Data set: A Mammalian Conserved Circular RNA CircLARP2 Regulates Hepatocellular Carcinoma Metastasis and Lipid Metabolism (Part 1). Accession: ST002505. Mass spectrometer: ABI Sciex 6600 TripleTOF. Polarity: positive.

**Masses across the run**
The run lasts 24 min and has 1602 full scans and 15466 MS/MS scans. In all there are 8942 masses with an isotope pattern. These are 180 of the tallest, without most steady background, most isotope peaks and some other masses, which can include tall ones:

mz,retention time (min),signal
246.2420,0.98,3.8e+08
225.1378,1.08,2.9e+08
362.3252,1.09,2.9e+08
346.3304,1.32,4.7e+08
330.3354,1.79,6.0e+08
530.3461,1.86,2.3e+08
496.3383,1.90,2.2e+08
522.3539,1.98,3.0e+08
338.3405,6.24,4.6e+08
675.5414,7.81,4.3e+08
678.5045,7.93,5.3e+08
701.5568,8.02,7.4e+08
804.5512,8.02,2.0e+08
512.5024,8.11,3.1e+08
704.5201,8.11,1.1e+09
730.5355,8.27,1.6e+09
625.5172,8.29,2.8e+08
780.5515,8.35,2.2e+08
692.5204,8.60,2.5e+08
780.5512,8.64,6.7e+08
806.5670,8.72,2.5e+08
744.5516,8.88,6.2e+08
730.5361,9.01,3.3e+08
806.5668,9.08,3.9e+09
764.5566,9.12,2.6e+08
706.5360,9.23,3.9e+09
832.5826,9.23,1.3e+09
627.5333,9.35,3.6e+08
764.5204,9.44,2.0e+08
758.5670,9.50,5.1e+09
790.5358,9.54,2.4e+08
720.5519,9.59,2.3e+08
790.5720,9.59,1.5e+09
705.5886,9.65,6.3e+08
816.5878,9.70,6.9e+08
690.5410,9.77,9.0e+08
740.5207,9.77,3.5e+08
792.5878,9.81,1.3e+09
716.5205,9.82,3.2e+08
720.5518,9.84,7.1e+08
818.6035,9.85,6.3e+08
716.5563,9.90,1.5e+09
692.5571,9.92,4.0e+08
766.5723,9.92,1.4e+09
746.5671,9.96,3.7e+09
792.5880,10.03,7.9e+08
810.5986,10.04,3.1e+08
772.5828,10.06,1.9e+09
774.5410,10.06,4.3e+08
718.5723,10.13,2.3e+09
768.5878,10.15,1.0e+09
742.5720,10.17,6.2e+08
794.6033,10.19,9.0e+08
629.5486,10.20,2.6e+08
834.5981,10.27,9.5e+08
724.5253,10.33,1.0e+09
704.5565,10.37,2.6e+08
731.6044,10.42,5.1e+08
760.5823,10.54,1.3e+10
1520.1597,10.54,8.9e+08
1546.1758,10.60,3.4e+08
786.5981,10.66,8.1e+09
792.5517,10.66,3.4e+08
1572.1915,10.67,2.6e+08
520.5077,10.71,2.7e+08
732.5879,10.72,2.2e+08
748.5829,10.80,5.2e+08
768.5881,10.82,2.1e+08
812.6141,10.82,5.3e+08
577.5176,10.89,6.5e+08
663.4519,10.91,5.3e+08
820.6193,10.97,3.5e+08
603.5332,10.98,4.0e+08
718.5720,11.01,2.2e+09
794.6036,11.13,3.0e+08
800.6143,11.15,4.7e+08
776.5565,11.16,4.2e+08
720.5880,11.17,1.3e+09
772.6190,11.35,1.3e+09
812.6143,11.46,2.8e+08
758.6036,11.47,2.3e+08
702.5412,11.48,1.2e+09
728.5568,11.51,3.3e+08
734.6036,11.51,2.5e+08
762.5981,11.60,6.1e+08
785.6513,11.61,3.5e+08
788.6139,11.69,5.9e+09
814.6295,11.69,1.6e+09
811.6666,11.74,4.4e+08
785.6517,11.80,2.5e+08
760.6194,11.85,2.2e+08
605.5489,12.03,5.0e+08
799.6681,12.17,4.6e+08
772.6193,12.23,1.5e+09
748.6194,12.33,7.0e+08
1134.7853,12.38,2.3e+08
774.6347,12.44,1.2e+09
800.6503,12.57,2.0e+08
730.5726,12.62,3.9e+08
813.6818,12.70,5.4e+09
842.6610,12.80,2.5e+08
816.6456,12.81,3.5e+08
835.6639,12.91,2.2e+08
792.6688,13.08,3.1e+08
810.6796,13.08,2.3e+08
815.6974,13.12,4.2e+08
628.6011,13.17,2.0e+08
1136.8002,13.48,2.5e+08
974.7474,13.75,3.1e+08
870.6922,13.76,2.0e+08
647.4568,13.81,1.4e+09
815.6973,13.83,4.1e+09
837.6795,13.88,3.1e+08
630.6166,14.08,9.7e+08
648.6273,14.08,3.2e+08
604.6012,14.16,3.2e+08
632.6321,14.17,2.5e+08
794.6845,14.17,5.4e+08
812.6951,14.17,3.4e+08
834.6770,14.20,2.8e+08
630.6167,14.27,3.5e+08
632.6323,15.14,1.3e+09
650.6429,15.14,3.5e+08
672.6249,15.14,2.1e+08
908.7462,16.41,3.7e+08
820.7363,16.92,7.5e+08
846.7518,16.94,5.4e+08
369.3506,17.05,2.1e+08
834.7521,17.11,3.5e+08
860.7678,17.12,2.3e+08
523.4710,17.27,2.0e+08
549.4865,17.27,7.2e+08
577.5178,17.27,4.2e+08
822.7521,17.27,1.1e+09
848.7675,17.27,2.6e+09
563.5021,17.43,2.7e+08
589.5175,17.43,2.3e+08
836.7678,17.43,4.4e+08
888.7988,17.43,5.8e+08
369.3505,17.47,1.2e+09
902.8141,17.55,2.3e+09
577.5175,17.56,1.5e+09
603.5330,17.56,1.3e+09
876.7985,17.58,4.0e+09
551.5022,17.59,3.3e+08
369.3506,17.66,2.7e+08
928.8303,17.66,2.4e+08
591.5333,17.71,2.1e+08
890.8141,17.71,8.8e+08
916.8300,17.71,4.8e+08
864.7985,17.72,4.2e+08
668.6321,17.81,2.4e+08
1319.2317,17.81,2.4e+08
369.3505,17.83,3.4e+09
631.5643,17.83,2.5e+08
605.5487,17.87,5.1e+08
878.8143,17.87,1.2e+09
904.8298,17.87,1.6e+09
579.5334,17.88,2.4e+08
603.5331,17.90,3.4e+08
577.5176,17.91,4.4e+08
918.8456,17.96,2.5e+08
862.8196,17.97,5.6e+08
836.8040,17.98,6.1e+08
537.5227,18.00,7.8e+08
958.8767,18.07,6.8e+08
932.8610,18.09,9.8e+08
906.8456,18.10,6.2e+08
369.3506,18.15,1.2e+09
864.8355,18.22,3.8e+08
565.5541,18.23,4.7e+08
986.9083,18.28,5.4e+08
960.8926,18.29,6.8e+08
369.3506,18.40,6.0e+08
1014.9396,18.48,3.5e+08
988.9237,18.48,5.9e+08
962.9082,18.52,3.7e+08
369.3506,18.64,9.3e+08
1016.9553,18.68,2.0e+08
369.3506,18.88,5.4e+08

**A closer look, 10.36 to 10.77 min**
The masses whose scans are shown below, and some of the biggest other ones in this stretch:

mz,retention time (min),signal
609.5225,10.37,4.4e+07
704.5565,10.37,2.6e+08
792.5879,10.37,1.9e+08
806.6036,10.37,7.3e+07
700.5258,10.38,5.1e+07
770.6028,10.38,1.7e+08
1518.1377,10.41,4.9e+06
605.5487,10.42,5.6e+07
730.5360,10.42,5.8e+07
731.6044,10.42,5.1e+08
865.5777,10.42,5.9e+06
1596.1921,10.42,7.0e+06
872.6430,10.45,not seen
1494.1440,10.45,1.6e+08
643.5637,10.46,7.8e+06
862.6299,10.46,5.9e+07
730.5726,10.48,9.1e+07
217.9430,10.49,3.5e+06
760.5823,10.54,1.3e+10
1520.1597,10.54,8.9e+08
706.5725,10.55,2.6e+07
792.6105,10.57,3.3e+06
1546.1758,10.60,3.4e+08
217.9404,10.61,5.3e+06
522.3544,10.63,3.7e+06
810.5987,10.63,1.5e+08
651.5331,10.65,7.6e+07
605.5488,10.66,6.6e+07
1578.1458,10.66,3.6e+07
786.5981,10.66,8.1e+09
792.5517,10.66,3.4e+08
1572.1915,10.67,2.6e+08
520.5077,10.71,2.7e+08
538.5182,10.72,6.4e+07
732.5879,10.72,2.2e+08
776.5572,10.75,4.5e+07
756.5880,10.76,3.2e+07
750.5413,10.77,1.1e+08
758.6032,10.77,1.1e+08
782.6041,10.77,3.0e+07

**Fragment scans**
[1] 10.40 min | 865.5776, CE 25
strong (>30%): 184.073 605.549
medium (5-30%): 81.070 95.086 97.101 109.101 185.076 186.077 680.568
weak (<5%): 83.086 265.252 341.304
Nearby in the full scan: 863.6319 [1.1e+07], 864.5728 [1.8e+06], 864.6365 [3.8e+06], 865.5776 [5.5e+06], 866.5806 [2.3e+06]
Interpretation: Low-mass fragments fit 109.101 C8H13+, 97.101 C7H13+, 95.086 C7H11+, 81.070 C6H9+. No formula scored well. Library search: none.

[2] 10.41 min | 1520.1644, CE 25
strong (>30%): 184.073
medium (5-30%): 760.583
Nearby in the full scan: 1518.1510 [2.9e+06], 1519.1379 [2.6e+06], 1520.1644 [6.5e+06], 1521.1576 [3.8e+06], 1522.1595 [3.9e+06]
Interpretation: Probably PC 34:1, C42H82NO8P, as [2M+H]+. Another ion of the same compound would help confirm this. (p = 0.76).
Assigned peaks: 184.073: C5H15NO4P+

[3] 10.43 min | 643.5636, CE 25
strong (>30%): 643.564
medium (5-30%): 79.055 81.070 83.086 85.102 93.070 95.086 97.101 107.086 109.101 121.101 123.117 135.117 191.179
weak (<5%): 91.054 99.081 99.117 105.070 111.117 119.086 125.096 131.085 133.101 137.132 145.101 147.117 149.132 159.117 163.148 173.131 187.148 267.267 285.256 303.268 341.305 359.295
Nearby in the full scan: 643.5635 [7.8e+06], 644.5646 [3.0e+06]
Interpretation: Ion formula probably C42H75O4+.
Assigned peaks: 79.055: C6H7+; 81.070: C6H9+; 83.086: C6H11+; 85.102: C6H13+; 91.054: C7H7+; 93.070: C7H9+; 95.086: C7H11+; 97.101: C7H13+; 99.081: C6H11O+; 99.117: C7H15+; 105.070: C8H9+; 107.086: C8H11+; 109.101: C8H13+; 111.117: C8H15+; 119.086: C9H11+; 121.101: C9H13+; 123.117: C9H15+; 125.096: C8H13O+; 131.085: C10H11+; 133.101: C10H13+; 135.117: C10H15+; 137.132: C10H17+; 145.101: C11H13+; 147.117: C11H15+; 149.132: C11H17+; 159.117: C12H15+; 163.148: C12H19+; 187.148: C14H19+; 191.179: C14H23+; 267.267: C18H35O+; 303.268: C21H35O+; 341.305: C21H41O3+; 359.295: C24H39O2+; 643.564: precursor

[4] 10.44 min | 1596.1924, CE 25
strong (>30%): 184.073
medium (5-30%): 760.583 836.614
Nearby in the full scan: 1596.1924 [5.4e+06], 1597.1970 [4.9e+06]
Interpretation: Ion formula probably C90H169N2O16P2+.
Assigned peaks: 184.073: C5H15NO4P+

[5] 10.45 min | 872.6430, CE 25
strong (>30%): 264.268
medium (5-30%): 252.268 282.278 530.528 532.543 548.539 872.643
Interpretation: Tentatively the lipid Hex2Cer 36:1;O2 (C48H91NO13, [M+H-H2O]+). (p = 0.55).
Assigned peaks: 252.268: C17H34N+; 264.268: C18H34N+; 282.278: C18H36NO+; 530.528: C36H68NO+; 548.539: C36H70NO2+; 872.643: precursor

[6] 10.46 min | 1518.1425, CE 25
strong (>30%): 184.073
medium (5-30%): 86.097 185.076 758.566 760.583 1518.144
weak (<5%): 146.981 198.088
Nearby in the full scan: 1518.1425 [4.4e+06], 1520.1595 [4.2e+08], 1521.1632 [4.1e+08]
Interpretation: Probably PC 33:0, C41H82NO8P, as [2M+Na]+. Another ion of the same compound would help confirm this. (p = 0.86).
Assigned peaks: 86.097: C5H12N+; 146.981: C2H5NaO4P+; 1518.144: precursor

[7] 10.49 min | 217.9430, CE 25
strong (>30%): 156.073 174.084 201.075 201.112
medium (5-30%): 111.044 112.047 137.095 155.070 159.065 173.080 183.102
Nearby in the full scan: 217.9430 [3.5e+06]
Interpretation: No formula scored well. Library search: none.

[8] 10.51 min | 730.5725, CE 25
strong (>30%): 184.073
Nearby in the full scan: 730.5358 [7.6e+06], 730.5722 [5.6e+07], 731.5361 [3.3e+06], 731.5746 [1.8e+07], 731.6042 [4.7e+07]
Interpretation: Ion formula probably C41H81NO7P+.
Assigned peaks: 184.073: C5H15NO4P+

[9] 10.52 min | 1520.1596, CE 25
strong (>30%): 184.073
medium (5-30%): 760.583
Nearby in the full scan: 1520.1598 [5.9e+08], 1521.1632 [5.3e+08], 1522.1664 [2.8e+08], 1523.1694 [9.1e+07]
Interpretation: Probably PC 34:1, C42H82NO8P, as [2M+H]+. Another ion of the same compound would help confirm this. (p = 0.87).
Assigned peaks: 184.073: C5H15NO4P+

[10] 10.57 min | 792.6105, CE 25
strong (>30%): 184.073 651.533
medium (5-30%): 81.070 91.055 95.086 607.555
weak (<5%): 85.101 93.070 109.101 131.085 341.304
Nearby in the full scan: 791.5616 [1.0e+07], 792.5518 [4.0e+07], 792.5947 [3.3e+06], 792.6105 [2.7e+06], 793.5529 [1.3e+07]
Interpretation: Low-mass fragments fit 95.086 C7H11+, 91.055 C7H7+, 81.070 C6H9+. No formula scored well. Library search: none. The spectrum may be mixed.

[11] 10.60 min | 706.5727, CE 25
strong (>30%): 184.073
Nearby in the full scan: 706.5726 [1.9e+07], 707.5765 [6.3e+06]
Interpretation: C39H81NO7P+; most likely C39H80NO7P as [M+H]+. No structure assigned. (p = 0.89). Likely class: Glycerophospholipids.
Assigned peaks: 184.073: C5H15NO4P+

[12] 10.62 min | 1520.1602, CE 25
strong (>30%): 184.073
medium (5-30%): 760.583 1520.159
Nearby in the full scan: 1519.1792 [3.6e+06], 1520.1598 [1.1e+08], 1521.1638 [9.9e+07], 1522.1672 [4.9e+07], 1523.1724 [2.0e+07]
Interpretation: Probably PC 34:1, C42H82NO8P, as [2M+H]+. Another ion of the same compound would help confirm this. (p = 0.87).
Assigned peaks: 184.073: C5H15NO4P+; 1520.159: precursor

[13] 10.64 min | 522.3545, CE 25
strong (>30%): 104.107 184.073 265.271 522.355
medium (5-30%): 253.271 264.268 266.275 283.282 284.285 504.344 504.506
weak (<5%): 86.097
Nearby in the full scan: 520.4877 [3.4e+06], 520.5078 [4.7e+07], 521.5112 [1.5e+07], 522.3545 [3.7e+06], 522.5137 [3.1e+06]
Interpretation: Fragments are those of a lysophosphatidylcholine. Mass fits LPC 18:1, C26H52NO7P, as [M+H]+.
Assigned peaks: 86.097: C5H12N+; 104.107: C5H14NO+; 184.073: C5H15NO4P+; 264.268: C18H34N+; 504.344: C26H51NO6P+; 522.355: precursor

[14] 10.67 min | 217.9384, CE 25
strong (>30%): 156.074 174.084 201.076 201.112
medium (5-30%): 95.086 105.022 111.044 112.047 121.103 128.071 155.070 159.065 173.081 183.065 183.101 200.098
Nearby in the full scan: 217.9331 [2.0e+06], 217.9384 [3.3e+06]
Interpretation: No formula scored well. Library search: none.

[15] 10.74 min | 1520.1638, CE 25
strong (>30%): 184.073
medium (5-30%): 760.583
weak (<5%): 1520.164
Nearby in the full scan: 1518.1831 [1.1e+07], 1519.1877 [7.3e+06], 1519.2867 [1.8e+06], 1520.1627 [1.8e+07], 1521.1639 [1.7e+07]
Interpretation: Tentatively the lipid PC 34:1 (C42H82NO8P, [2M+H]+). Another ion of the same compound would help confirm this. (p = 0.66).
Assigned peaks: 184.073: C5H15NO4P+; 1520.164: precursor

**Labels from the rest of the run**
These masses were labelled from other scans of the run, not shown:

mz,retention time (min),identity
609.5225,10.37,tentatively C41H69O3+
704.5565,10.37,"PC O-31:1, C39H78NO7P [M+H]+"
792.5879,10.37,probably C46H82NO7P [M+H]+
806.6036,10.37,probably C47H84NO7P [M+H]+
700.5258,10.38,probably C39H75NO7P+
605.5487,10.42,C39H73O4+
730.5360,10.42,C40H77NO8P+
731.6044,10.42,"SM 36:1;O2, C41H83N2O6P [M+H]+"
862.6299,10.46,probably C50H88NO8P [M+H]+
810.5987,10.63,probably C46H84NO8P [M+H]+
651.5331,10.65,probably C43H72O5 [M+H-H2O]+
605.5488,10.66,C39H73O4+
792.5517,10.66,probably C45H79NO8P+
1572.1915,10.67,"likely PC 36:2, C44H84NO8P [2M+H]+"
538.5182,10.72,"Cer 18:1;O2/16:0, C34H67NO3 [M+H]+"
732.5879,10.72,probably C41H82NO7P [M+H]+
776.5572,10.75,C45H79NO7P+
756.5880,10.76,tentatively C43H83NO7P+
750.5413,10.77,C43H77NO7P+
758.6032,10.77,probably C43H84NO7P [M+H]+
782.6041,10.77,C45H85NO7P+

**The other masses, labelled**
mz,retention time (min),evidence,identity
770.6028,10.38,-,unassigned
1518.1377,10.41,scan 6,"likely PC 33:0, C41H82NO8P [2M+Na]+"
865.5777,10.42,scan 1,unassigned
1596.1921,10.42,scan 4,tentatively C90H169N2O16P2+
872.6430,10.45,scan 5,"tentatively Hex2Cer 36:1;O2, C48H91NO13 [M+H-H2O]+ (not in the survey scan, so doubtful)"
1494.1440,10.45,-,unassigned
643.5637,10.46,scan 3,tentatively C42H75O4+
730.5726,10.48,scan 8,tentatively C41H81NO7P+
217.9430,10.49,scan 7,unassigned
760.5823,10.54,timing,probably [M+H]+ of the molecule that gives 1520.1597 (likely PC 34:1)
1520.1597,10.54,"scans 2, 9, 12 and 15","likely PC 34:1, C42H82NO8P [2M+H]+"
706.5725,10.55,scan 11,probably C39H80NO7P [M+H]+
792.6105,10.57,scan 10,unassigned
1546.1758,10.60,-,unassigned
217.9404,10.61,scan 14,unassigned
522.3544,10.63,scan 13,"LPC 18:1, C26H52NO7P [M+H]+"
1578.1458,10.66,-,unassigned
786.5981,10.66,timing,probably [M+H]+ of the molecule that gives 1572.1915 (likely PC 36:2)
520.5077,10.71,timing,probably [M+H-H2O]+ of the molecule that gives 538.5182 (Cer 18:1;O2/16:0)

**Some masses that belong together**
- At 10.54 min, 2 masses probably come from one molecule, likely PC 34:1 (C42H82NO8P): 1520.1597 [2M+H]+ and 760.5823 [M+H]+.
- At 10.67 min, 2 masses probably come from one molecule, likely PC 36:2 (C44H84NO8P): 1572.1915 [2M+H]+ and 786.5981 [M+H]+.
- At 10.72 min, 2 masses probably come from one molecule, Cer 18:1;O2/16:0 (C34H67NO3): 538.5182 [M+H]+ and 520.5077 [M+H-H2O]+.